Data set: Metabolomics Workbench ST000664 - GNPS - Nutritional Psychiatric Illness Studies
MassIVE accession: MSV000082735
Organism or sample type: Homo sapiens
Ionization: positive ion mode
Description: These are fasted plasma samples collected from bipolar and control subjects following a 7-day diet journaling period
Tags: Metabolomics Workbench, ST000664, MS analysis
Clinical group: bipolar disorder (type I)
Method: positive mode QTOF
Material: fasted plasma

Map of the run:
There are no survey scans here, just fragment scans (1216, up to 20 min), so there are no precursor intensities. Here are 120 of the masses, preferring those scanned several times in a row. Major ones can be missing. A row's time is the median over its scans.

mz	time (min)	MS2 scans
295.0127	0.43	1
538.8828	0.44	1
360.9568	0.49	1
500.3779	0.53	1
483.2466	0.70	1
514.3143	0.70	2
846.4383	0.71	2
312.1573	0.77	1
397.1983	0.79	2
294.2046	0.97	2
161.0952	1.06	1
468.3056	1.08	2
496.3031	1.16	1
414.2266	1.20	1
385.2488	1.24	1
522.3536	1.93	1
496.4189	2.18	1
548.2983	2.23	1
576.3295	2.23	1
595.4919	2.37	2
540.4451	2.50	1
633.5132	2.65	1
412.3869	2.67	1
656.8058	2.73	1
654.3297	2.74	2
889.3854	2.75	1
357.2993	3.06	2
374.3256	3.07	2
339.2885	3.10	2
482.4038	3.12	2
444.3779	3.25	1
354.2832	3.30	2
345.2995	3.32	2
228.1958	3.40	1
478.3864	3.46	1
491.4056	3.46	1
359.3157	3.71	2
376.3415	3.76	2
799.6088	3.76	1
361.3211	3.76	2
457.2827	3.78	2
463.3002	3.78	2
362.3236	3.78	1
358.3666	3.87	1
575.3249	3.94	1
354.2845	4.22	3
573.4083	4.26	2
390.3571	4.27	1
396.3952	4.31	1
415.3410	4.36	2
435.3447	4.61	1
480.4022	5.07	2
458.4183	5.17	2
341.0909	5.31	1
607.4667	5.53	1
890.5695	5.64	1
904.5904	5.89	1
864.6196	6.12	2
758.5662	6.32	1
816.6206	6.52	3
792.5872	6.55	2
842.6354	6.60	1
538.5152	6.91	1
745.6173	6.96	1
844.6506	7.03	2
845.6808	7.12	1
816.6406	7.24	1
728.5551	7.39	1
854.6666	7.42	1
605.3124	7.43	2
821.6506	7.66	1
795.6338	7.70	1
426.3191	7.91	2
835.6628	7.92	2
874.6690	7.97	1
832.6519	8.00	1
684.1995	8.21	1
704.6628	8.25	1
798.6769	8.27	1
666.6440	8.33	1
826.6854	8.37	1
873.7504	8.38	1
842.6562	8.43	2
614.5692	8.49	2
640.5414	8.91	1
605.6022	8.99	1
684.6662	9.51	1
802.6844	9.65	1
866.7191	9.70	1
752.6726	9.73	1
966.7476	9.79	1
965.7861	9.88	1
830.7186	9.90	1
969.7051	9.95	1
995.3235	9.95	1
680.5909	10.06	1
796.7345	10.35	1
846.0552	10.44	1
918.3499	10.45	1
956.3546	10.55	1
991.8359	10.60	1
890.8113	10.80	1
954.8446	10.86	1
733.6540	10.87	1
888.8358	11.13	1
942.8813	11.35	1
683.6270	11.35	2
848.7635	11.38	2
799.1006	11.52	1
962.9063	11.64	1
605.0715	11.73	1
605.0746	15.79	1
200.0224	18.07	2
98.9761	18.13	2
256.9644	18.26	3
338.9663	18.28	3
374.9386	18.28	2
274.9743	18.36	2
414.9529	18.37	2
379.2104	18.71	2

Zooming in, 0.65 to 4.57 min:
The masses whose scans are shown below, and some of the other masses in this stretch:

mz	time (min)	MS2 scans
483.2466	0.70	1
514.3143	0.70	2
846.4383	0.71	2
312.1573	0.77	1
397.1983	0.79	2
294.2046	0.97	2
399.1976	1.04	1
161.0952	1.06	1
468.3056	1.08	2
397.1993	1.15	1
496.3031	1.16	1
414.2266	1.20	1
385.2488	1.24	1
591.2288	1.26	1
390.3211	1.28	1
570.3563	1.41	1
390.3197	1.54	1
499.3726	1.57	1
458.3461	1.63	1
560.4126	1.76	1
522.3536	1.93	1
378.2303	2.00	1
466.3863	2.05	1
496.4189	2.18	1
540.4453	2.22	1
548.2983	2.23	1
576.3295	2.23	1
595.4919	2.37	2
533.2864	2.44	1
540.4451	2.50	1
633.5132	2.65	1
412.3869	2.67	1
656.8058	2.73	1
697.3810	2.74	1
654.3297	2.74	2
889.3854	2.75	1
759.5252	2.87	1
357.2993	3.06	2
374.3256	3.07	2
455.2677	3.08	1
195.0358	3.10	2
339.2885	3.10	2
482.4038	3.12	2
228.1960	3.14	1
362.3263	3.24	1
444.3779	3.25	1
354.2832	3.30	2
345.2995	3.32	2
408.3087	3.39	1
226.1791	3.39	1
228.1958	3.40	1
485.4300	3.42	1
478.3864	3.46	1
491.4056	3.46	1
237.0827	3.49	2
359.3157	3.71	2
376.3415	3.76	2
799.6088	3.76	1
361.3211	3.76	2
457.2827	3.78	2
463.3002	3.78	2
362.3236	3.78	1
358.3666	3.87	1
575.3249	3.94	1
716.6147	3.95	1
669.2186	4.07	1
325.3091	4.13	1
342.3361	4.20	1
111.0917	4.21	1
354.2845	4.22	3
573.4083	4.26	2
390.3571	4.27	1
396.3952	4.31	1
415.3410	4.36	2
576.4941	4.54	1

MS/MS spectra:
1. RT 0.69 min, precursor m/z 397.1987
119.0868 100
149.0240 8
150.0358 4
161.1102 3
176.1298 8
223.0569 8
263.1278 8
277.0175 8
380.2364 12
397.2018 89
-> Composition C24H29O5+; not identified further. A better scan would help confirm this.
Peaks:
- 119.0868 C9H11+
- 149.0240 C8H5O3+
- 263.1278 C15H19O4+ loss of C9H10O
- 397.2018 C24H29O5+ precursor

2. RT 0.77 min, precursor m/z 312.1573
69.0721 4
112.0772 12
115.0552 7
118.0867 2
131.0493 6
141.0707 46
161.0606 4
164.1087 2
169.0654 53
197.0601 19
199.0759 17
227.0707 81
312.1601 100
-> Composition C19H22NO3+; not identified further. Class: Benzodioxoles.
Peaks:
- 115.0552 C9H7+ loss of C10H15NO3
- 131.0493 C9H7O+ loss of C10H15NO2
- 141.0707 C11H9+ loss of C8H13NO3
- 161.0606 C10H9O2+ loss of C9H13NO
- 169.0654 C12H9O+ loss of C7H13NO2
- 197.0601 C13H9O2+ loss of C6H13NO
- 199.0759 C13H11O2+ loss of C6H11NO
- 227.0707 C14H11O3+ loss of C5H11N
- 312.1601 C19H22NO3+ precursor

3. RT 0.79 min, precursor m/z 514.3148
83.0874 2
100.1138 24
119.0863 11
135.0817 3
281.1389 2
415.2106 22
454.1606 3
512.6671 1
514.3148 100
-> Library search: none. No confident formula. By mass alone: 135.0817 C9H11O+, 119.0863 C9H11+.

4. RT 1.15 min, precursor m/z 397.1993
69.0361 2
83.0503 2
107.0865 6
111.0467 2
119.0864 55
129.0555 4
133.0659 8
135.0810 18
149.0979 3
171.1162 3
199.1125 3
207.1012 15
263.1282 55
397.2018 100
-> Composition C24H29O5+; not identified further.
Peaks:
- 83.0503 C5H7O+
- 107.0865 C8H11+
- 119.0864 C9H11+
- 129.0555 C6H9O3+
- 133.0659 C9H9O+
- 135.0810 C9H11O+
- 171.1162 C13H15+
- 199.1125 C14H15O+ loss of C10H14O4
- 207.1012 C12H15O3+ loss of C12H14O2
- 263.1282 C15H19O4+ loss of C9H10O
- 397.2018 C24H29O5+ precursor
Chance of each structure for C24H30O6 [M+H-H2O]+:
- Dimethyldibenzylidene sorbitol, Cc1ccc(C2OC3COC(c4ccc(C)c(C)c4)OC3C(C(O)CO)O2)cc1C 0.21
- Cc1ccc(C)c(C2OC3COC(c4cc(C)ccc4C)OC3C(C(O)CO)O2)c1 0.04
- something else 0.75

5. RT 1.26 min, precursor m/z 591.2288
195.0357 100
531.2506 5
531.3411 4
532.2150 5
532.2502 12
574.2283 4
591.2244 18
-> C33H36FN2O5S+ fits the precursor's mass; [M+H]+ of C33H35FN2O5S. Structure not assigned.
Peaks:
- 532.2150 C31H34NO5S+ loss of C2H2FN
- 532.2502 C32H35FNO5+ loss of CHNS

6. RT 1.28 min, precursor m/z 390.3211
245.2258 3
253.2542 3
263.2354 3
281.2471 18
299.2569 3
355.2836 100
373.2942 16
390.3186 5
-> C21H44NO5+; most likely C21H40O5 as [M+NH4]+. No structure assigned. Class: Glycerolipids.
Peaks:
- 281.2471 C18H33O2+
- 355.2836 C21H39O4+ loss of H2O + NH3
- 373.2942 C21H41O5+ loss of NH3
- 390.3186 C21H44NO5+ precursor

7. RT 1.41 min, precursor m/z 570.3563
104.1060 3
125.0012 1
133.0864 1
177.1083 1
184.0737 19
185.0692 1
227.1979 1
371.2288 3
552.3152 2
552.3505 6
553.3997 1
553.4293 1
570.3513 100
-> Likely the lipid LPC 22:5 (C30H52NO7P, [M+H]+).
Peaks:
- 104.1060 C5H14NO+
- 184.0737 C5H15NO4P+
- 570.3513 C30H53NO7P+ precursor

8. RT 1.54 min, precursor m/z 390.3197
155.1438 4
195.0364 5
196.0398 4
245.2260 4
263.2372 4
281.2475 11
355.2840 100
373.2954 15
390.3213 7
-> C21H44NO5+; most likely C21H40O5 as [M+NH4]+. No structure assigned. Class: Glycerolipids.
Peaks:
- 263.2372 C18H31O+
- 281.2475 C18H33O2+
- 355.2840 C21H39O4+ loss of H2O + NH3
- 373.2954 C21H41O5+ loss of NH3
- 390.3213 C21H44NO5+ precursor

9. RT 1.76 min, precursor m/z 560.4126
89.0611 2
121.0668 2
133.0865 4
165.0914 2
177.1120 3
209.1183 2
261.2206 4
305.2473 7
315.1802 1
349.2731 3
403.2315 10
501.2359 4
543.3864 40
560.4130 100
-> C30H58NO8+; most likely C30H54O8 as [M+NH4]+. No structure assigned.
Peaks:
- 165.0914 C10H13O2+
- 209.1183 C12H17O3+
- 261.2206 C18H29O+
- 305.2473 C20H33O2+
- 403.2315 C20H35O8+ loss of C10H23N
- 543.3864 C30H55O8+ loss of NH3
- 560.4130 C30H58NO8+ precursor
Chance of each structure for C30H54O8 [M+NH4]+:
- CCCCCCCCCCc1ccc(OCCOCCOCCOCCOCCOCCOCCO)cc1 (in silico) 0.11
- CCCCCCCC(C)(C)c1ccc(OCCOCCOCCOCCOCCOCCOCCO)cc1 (in silico) 0.04
- something else 0.85

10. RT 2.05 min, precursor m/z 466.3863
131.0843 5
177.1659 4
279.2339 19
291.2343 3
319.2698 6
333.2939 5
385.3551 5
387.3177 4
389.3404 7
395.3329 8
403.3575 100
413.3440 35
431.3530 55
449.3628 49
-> Composition C28H52NO4+; not identified further.
Peaks:
- 279.2339 C18H31O2+ loss of C10H21NO2
- 389.3404 C26H45O2+ loss of C2H7NO2
- 395.3329 C28H43O+
- 403.3575 C27H47O2+ loss of CH5NO2
- 413.3440 C28H45O2+ loss of 2 H2O + NH3
- 431.3530 C28H47O3+ loss of H2O + NH3
- 449.3628 C28H49O4+ loss of NH3

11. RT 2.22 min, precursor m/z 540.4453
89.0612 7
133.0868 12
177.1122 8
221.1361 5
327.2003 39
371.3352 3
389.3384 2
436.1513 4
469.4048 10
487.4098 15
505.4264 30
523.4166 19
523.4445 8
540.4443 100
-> Best ion formula, uncertain: C28H62NO8+. A better scan would help confirm this.

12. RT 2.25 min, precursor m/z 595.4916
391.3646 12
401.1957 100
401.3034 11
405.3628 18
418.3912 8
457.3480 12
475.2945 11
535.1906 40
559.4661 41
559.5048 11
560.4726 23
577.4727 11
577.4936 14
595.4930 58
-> Composition C36H67O6+; not identified further. A better scan would help confirm this.

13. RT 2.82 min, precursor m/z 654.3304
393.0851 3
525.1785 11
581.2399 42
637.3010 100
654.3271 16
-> Best ion formula, uncertain: C33H54NO8P2+.

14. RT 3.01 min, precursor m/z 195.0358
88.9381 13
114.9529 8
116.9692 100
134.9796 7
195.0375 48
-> Likely inorganic or metal-containing ion.

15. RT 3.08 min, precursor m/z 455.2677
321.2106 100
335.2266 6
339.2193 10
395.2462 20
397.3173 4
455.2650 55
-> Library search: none. Ranked ion formulas (unconfirmed): C30H35N2O2+ 0.25.

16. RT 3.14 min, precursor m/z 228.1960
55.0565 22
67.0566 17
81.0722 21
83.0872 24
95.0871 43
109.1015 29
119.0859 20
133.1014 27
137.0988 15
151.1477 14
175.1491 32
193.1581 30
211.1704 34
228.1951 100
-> Composition C13H26NO2+; not identified further.

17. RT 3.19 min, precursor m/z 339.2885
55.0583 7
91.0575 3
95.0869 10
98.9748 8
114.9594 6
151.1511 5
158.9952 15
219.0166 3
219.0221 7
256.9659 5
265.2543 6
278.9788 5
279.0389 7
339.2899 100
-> Composition C21H39O3+; not identified further. A better scan would help confirm this.

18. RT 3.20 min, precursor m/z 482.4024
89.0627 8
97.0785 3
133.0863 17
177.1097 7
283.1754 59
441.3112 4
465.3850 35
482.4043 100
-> C25H56NO7+; most likely C25H52O7 as [M+NH4]+. No structure assigned. A better scan would help confirm this.
Peaks:
- 283.1754 C12H27O7+ loss of C13H29N
- 482.4043 C25H56NO7+ precursor
Chance of each structure for C25H52O7 [M+NH4]+:
- CCCCCCCCCCCCCOCCOCCOCCOCCOCCOCCO 0.21
- CCCCCCCCCCCC(C)OCCOCCOCCOCCOCCOCCO (in silico) 0.07
- something else 0.72

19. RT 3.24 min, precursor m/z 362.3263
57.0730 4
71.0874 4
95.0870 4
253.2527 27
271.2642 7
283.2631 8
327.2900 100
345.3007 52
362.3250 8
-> Likely the lipid MG 17:0 (C20H40O4, [M+NH4]+).
Peaks:
- 253.2527 C17H33O+
- 271.2642 C17H35O2+ loss of C3H9NO2
- 283.2631 C18H35O2+
- 327.2900 C20H39O3+ loss of H2O + NH3
- 345.3007 C20H41O4+ loss of NH3
- 362.3250 C20H44NO4+ precursor

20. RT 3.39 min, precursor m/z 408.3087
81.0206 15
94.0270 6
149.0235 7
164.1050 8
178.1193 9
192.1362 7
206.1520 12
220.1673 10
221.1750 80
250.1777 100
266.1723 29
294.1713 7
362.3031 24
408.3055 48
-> Best ion formula, uncertain: C22H43NNaO4+. Another ion of the same compound would help confirm this.
Peaks:
- 81.0206 C4H3NO+•
- 94.0270 C3H5NNaO+
- 164.1050 C8H15NNaO+
- 178.1193 C9H17NNaO+
- 192.1362 C10H19NNaO+
- 206.1520 C11H21NNaO+
- 220.1673 C12H23NNaO+ loss of C10H20O3
- 221.1750 C11H25O4+ loss of C11H18NNa
- 250.1777 C13H25NNaO2+ loss of C9H18O2
- 266.1723 C13H25NNaO3+ loss of C9H18O
- 362.3031 C21H41NNaO2+ loss of CH2O2
- 408.3055 C22H43NNaO4+ precursor

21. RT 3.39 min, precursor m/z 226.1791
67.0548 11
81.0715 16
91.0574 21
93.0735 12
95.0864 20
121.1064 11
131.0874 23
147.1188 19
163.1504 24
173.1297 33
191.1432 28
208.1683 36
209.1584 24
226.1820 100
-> C13H24NO2+; most likely C13H23NO2 as [M+H]+. No structure assigned.

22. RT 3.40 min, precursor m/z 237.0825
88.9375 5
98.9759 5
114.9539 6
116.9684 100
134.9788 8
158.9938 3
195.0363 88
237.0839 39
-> Likely inorganic or metal-containing ion.

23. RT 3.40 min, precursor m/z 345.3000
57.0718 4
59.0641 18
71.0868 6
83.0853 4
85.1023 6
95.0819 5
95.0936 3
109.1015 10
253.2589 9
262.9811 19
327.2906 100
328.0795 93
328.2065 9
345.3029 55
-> Comes out with scan 19, and the two masses fit one molecule, C20H40O4, as [M+NH4]+ there and [M+H]+ here. The ion is then C20H41O4+.

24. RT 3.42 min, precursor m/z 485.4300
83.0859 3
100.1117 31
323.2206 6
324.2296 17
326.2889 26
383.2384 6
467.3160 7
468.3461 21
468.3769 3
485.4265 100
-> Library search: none. No confident formula. By mass alone: 100.1117 C6H14N+, 83.0859 C6H11+.

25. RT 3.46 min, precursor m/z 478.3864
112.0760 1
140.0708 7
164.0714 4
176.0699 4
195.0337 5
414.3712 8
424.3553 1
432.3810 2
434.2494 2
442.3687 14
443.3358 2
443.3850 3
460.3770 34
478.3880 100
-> Composition C29H52NO4+; not identified further.
Peaks:
- 140.0708 C7H10NO2+
- 164.0714 C9H10NO2+
- 176.0699 C10H10NO2+
- 432.3810 C28H50NO2+ loss of CH2O2
- 442.3687 C29H48NO2+ loss of 2 H2O
- 460.3770 C29H50NO3+ loss of H2O
- 478.3880 C29H52NO4+ precursor

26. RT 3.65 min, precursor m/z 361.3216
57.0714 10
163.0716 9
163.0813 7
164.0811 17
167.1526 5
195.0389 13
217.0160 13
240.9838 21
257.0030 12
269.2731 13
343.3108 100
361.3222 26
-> Best ion formula, uncertain: C21H43O4+. The selected precursor is its M+2 isotope peak.

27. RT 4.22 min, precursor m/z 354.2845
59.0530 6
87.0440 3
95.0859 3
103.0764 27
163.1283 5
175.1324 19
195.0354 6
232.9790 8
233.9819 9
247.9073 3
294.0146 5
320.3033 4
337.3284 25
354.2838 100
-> Best ion formula, uncertain: C17H40NO6+. A better scan would help confirm this.

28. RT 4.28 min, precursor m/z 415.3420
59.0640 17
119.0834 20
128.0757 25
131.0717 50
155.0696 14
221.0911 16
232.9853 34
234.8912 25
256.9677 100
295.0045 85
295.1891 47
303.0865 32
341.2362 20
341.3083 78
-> Best ion formula, uncertain: C24H47O5+. A better scan would help confirm this.

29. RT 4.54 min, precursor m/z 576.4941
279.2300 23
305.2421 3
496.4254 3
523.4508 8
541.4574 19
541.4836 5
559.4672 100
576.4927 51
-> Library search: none. Ranked ion formulas (unconfirmed): C34H67NNaO4+ 0.10.

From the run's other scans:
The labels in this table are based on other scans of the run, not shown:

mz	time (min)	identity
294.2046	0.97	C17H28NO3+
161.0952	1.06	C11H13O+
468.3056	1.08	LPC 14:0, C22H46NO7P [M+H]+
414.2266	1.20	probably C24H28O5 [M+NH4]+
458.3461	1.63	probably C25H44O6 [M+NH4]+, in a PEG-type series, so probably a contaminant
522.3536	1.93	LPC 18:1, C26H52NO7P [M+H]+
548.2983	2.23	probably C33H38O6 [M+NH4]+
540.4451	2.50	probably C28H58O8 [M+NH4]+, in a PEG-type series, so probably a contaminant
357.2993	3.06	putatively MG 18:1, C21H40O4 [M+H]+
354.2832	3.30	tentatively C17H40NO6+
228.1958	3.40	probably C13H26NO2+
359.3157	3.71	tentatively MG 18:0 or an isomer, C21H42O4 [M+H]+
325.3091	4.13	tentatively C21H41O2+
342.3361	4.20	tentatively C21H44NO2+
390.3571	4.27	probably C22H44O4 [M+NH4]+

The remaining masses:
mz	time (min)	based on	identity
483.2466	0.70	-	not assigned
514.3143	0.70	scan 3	not assigned
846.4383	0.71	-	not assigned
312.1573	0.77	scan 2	C19H22NO3+
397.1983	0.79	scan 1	probably C24H29O5+
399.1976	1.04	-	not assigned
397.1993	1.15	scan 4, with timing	probably [M+H]+ of the molecule that gives 414.2266 (C24H28O5)
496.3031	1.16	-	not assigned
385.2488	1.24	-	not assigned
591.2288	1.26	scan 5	probably C33H35FN2O5S [M+H]+
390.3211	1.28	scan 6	probably C21H40O5 [M+NH4]+
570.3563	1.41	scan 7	likely LPC 22:5, C30H52NO7P [M+H]+
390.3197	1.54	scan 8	probably C21H40O5 [M+NH4]+
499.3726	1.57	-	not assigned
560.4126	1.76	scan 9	probably C30H54O8 [M+NH4]+
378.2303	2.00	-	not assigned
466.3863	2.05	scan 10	C28H52NO4+
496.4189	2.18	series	likely a PEG-type polymer or detergent, in a series with steps of C2H4O
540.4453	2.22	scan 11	tentatively C28H62NO8+, in a PEG-type series, so probably a contaminant
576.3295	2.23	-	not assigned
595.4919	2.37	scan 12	probably C36H67O6+
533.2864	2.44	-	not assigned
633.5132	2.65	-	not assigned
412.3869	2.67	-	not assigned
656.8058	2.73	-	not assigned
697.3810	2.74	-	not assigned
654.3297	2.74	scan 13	tentatively C33H54NO8P2+
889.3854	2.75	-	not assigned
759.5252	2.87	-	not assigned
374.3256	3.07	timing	probably [M+NH4]+ of the molecule that gives 357.2993 (putatively MG 18:1)
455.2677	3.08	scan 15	not assigned
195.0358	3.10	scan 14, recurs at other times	probably an inorganic or metal-containing ion (perhaps background, or a peak's tail)
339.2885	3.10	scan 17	probably C21H39O3+
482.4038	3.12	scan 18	probably C25H52O7 [M+NH4]+
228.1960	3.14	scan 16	probably C13H26NO2+
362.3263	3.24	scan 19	likely MG 17:0, C20H40O4 [M+NH4]+
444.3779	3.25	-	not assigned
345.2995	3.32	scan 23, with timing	probably [M+H]+ of the molecule that gives 362.3263 (likely MG 17:0)
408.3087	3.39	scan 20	tentatively C22H43NNaO4+
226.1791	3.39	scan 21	probably C13H23NO2 [M+H]+
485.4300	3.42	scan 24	not assigned
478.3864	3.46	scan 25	C29H52NO4+
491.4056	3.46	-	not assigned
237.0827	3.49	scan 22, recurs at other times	probably an inorganic or metal-containing ion (perhaps background, or a peak's tail)
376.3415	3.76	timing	probably [M+NH4]+ of the molecule that gives 359.3157 (tentatively MG 18:0 or an isomer)
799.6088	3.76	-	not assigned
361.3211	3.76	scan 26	perhaps an isotope peak of C21H43O4+
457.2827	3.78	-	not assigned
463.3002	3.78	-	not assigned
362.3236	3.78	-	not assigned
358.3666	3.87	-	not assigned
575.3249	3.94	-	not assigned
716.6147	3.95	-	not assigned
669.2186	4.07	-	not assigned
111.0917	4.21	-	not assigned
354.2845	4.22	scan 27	tentatively C17H40NO6+
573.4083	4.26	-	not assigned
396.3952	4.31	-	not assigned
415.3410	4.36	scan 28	tentatively C24H47O5+
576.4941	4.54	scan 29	not assigned

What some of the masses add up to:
- At 1.20 min, 2 masses probably come from one molecule, C24H28O5: 414.2266 [M+NH4]+ and 397.1993 [M+H]+.
- At 3.06 min, 2 masses probably come from one molecule, putatively MG 18:1 (C21H40O4): 357.2993 [M+H]+ and 374.3256 [M+NH4]+.
- At 3.24 min, 2 masses probably come from one molecule, likely MG 17:0 (C20H40O4): 362.3263 [M+NH4]+ and 345.2995 [M+H]+.
- At 3.71 min, 2 masses probably come from one molecule, tentatively MG 18:0 or an isomer (C21H42O4): 359.3157 [M+H]+ and 376.3415 [M+NH4]+.